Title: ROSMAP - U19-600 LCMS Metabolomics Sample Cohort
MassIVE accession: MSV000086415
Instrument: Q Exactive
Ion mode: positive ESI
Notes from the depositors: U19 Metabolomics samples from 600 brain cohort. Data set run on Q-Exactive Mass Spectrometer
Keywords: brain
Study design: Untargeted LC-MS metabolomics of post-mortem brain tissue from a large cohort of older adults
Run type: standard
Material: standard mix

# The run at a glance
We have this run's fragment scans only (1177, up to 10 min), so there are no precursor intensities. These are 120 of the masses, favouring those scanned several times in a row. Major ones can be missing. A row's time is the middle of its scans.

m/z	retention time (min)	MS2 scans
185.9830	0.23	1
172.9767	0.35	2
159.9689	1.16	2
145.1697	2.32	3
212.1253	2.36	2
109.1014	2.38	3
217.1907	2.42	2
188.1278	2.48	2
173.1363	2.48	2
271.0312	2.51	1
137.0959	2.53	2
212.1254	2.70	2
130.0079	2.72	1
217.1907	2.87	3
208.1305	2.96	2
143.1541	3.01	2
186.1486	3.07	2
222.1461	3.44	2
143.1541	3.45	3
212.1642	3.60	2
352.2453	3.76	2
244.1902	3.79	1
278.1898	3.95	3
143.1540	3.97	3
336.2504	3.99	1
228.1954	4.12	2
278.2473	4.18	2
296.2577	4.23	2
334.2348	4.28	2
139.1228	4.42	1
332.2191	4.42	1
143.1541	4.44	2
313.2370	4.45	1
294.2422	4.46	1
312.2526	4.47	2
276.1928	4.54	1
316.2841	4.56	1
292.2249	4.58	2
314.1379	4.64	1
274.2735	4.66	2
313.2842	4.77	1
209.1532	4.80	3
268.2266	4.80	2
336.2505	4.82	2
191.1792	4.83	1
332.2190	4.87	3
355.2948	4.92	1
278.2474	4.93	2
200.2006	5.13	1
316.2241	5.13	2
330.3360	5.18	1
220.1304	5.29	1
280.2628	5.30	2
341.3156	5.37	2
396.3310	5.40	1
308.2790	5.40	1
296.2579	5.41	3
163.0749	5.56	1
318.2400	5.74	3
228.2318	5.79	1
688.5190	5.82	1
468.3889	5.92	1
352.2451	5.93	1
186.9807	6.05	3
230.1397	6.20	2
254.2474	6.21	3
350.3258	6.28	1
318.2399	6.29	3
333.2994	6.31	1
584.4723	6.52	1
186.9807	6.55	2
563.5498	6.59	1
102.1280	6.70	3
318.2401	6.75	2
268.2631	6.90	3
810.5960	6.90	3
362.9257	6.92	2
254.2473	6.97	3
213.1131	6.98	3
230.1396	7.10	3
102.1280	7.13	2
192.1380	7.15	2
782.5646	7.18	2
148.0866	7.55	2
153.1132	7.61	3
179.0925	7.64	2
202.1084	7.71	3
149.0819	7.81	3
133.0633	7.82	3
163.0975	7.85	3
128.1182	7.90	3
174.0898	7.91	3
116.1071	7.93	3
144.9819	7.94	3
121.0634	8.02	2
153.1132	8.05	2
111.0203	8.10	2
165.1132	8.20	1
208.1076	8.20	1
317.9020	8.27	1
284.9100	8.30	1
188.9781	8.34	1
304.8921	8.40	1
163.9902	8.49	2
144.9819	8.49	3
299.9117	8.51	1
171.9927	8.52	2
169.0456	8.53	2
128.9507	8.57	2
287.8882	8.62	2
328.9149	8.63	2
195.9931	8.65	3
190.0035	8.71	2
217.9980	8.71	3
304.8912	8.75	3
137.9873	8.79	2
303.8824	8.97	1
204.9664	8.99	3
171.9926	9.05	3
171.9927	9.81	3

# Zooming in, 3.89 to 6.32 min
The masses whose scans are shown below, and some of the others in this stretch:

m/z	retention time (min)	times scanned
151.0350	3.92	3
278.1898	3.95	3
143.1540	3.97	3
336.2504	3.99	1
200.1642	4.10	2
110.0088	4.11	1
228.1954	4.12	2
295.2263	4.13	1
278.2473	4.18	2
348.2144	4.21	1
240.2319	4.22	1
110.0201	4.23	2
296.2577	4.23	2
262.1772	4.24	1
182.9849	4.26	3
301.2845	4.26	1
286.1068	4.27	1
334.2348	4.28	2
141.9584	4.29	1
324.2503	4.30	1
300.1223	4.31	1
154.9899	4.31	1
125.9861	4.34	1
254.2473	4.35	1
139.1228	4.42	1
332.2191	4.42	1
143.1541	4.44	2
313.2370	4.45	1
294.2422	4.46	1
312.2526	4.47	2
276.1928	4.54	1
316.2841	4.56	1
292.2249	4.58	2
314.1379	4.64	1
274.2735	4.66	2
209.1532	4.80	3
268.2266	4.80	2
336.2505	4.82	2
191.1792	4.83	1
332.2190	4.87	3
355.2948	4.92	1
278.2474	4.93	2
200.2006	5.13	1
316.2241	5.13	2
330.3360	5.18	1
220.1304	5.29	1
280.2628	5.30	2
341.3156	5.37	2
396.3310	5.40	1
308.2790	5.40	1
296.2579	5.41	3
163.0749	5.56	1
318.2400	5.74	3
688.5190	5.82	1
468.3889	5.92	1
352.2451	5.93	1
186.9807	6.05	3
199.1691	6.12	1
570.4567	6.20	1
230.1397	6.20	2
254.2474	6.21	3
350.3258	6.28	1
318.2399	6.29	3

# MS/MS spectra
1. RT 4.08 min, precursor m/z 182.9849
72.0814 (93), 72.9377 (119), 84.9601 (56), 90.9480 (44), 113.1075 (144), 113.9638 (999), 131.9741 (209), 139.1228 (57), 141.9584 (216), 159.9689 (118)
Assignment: Reads as inorganic or metal-containing ion. (p = 0.80)

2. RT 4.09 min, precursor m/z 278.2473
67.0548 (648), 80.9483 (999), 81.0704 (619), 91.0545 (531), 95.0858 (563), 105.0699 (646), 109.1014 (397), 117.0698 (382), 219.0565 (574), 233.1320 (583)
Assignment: Best ion formula, uncertain: C18H32NO+. (p = 0.61).
Peaks: 117.0698 C9H9+ | 109.1014 C8H13+ | 105.0699 C8H9+ | 95.0858 C7H11+ | 91.0545 C7H7+ | 81.0704 C6H9+ | 67.0548 C5H7+

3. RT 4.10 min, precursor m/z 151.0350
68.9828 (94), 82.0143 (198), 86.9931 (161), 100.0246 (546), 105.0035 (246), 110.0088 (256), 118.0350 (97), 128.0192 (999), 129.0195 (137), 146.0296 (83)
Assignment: Likely magnesium adduct ion: MgC5H7N2O2+. (p = 0.79)

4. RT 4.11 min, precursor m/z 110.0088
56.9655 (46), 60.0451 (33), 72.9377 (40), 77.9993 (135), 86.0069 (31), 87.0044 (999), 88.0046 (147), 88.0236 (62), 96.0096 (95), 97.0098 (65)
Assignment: Likely magnesium adduct ion: MgC3H4NO2+. (p = 0.94)

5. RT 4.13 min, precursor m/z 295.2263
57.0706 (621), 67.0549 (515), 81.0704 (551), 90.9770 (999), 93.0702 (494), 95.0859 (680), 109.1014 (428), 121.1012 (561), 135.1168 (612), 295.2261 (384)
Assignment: Ion C18H31O3+, likely [M+H]+ of C18H30O3; structure open. (p = 0.82).
Peaks: 295.2261 precursor | 135.1168 C10H15+ | 121.1012 C9H13+ | 109.1014 C8H13+ | 95.0859 C7H11+ | 93.0702 C7H9+ | 81.0704 C6H9+ | 67.0549 C5H7+ | 57.0706 C4H9+

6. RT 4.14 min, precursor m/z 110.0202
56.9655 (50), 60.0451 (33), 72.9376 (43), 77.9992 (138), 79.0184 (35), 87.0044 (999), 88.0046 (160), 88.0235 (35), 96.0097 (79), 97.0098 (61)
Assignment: Reads as inorganic or metal-containing ion. (p = 0.91)

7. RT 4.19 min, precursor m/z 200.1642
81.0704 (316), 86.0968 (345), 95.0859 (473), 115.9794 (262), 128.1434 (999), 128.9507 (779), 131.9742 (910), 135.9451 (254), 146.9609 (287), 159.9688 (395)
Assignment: Best ion formula, uncertain: C11H22NO2+. Much of the strong signal is not assigned to this ion.

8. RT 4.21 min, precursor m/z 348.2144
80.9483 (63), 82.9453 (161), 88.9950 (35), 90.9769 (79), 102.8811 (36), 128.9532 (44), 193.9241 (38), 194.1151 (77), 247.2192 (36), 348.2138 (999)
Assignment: Best ion formula, uncertain: C18H31NNaO4+. A better scan would help confirm this.

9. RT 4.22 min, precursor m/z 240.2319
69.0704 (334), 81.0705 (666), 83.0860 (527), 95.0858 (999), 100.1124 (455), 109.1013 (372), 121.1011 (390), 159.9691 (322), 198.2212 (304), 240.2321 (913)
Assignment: Best ion formula, uncertain: C15H30NO+. (p = 0.85).
Peaks: 240.2321 precursor | 198.2212 C13H28N+ | 121.1011 C9H13+ | 109.1013 C8H13+ | 100.1124 C6H14N+ | 95.0858 C7H11+ | 83.0860 C6H11+ | 81.0705 C6H9+ | 69.0704 C5H9+

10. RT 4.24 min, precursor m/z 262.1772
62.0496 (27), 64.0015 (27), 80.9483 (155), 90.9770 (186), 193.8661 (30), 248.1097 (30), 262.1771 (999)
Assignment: Reads as inorganic or metal-containing ion. A better scan would help confirm this. (p = 0.78)

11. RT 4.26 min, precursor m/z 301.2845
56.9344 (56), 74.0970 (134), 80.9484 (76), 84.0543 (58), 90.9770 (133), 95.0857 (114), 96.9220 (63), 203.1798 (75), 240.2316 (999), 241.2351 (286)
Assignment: Composition C17H37N2O2+; not identified further. A better scan would help confirm this. (p = 0.98).
Chance of each structure for C17H36N2O2 [M+H]+: lauramidopropyl dimethylamine oxide, CCCCCCCCCCCC(=O)NCCC[N+](C)(C)[O-] 22% | other 78%
Peaks: 240.2316 C15H30NO+ | 95.0857 C7H11+ | 74.0970 C4H12N+

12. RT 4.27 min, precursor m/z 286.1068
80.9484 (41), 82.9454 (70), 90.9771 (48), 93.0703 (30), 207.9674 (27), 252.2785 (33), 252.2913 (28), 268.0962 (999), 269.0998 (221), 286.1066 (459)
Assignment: Composition C16H16NO4+; not identified further.

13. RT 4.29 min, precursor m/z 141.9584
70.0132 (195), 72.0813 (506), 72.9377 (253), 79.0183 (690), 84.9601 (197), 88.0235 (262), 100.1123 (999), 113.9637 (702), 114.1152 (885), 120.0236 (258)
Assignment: Likely iron adduct ion: FeC3H4NO2+. A better scan would help confirm this. (p = 0.95)

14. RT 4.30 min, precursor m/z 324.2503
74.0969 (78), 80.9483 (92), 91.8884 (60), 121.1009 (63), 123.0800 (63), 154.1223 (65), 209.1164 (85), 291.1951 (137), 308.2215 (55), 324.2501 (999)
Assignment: Best ion formula, uncertain: C17H35NNaO3+. Another ion of the same compound would help confirm this.

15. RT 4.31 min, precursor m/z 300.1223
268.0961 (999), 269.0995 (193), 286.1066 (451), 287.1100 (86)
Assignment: Composition C17H18NO4+; not identified further.

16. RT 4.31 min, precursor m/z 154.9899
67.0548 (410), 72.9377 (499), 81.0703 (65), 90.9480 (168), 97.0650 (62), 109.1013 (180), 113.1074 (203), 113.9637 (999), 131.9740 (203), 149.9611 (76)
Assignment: Likely iron adduct ion: FeC4H7N2O+. (p = 0.94)

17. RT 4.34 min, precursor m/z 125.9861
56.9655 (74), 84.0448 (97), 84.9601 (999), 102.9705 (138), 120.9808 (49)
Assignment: Likely calcium adduct ion: CaC3H4NO2+. (p = 0.65)

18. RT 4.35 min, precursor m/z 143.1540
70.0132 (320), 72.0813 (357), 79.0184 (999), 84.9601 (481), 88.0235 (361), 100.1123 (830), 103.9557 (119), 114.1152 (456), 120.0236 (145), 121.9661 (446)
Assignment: Ion C8H19N2+, likely [M+H]+ of C8H18N2; structure open. Much of the strong signal is not assigned to this ion.

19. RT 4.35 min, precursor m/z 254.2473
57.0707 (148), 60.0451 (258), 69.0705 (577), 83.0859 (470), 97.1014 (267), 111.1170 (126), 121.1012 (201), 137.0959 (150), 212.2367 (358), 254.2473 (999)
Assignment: Ion C16H32NO+, likely [M+H]+ of C16H31NO; structure open. (p = 0.86).
Chance of each structure for C16H31NO [M+H]+: N-[(E)-tetradec-2-enyl]acetamide, CCCCCCCCCCCC=CCNC(C)=O 22% | other 78%
Peaks: 254.2473 precursor | 212.2367 C14H30N+ | 137.0959 C9H13O+ | 121.1012 C9H13+ | 111.1170 C8H15+ | 97.1014 C7H13+ | 83.0859 C6H11+ | 69.0705 C5H9+ | 60.0451 C2H6NO+ | 57.0707 C4H9+

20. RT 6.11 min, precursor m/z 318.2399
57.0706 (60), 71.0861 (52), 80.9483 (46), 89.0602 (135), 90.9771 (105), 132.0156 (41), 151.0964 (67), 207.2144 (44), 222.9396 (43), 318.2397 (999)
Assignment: Composition C18H33NNaO2+; not identified further. Another ion of the same compound would help confirm this. (p = 0.98).
Peaks: 318.2397 precursor | 71.0861 C5H11+ | 57.0706 C4H9+

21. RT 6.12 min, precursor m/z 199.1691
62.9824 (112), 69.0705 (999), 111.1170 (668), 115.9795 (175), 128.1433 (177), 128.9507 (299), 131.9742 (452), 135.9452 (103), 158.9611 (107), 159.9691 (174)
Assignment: Ion C12H23O2+, likely [M+H]+ of C12H22O2; structure open. (p = 0.92).
Peaks: 111.1170 C8H15+ | 69.0705 C5H9+

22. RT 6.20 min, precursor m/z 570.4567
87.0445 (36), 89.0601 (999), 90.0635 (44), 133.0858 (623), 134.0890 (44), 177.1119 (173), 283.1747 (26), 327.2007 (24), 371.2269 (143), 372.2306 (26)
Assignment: Ion C29H64NO9+, likely [M+NH4]+ of C29H60O9; structure open. (p = 0.96). Likely class: Organooxygen compounds.
Chance of each structure for C29H60O9 [M+NH4]+: CCCCCCCCCCCC(C)OCCOCCOCCOCCOCCOCCOCCOCCO 26% | CCCCCCCCCCCCCOCCOCCOCCOCCOCCOCCOCCOCCO 14% | CCCCCCCCCCC(CC)OCCOCCOCCOCCOCCOCCOCCOCCO (in silico) 4% | CCCCCCC(CCCCCC)OCCOCCOCCOCCOCCOCCOCCOCCO (in silico) 3% | other 53%
Peaks: 177.1119 C8H17O4+ | 133.0858 C6H13O3+ | 89.0601 C4H9O2+

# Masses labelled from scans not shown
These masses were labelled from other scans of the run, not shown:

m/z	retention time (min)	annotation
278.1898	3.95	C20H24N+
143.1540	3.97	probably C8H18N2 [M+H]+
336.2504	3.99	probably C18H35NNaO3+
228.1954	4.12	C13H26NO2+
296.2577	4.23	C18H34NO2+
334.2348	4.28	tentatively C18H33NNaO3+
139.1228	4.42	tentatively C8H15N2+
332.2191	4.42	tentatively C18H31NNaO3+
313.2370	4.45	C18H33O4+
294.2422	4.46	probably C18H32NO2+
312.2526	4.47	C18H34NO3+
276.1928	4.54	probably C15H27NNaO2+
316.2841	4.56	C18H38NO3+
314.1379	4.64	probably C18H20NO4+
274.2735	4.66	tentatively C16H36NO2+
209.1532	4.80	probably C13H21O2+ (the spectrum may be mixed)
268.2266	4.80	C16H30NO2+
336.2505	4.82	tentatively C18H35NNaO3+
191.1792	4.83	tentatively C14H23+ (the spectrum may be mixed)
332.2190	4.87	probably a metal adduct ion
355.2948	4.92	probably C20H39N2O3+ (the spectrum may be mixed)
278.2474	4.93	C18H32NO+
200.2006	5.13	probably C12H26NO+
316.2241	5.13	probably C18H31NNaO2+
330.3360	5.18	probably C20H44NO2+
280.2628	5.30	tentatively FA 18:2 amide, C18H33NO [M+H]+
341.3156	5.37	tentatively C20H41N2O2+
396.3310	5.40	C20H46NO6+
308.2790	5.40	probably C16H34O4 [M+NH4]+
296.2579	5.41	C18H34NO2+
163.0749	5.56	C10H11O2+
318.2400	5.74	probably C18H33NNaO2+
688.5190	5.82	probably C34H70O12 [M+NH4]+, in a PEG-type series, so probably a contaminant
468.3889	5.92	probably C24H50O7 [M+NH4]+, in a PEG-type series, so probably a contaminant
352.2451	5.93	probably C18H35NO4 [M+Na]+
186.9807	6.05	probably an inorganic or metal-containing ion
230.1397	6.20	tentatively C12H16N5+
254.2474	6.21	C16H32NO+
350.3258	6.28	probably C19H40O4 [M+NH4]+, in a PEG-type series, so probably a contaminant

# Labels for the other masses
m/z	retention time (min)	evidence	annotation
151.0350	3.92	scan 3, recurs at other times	probably a magnesium adduct ion (perhaps background, or a peak's tail)
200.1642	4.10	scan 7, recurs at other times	tentatively C11H22NO2+ (the spectrum may be mixed) (perhaps background, or a peak's tail)
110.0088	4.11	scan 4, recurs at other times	probably a magnesium adduct ion (perhaps background, or a peak's tail)
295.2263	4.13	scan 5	probably C18H30O3 [M+H]+
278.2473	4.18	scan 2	tentatively C18H32NO+
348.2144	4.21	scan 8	tentatively C18H31NNaO4+
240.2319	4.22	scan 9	tentatively C15H30NO+
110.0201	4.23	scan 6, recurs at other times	probably an inorganic or metal-containing ion (perhaps background, or a peak's tail)
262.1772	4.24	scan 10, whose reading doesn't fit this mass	unknown
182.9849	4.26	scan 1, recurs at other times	probably an inorganic or metal-containing ion (perhaps background, or a peak's tail)
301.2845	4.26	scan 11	probably C17H37N2O2+
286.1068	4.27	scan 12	probably C16H16NO4+
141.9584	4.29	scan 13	probably an iron adduct ion
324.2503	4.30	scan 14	tentatively C17H35NNaO3+
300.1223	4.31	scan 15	probably C17H18NO4+
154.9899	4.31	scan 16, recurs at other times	probably an iron adduct ion (perhaps background, or a peak's tail)
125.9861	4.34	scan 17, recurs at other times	probably a calcium adduct ion (perhaps background, or a peak's tail)
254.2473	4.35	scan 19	probably C16H31NO [M+H]+
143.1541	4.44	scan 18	probably C8H18N2 [M+H]+ (the spectrum may be mixed)
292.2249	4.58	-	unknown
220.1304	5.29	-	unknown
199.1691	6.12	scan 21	probably C12H22O2 [M+H]+
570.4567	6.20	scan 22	probably C29H60O9 [M+NH4]+, in a PEG-type series, so probably a contaminant
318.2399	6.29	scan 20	probably C18H33NNaO2+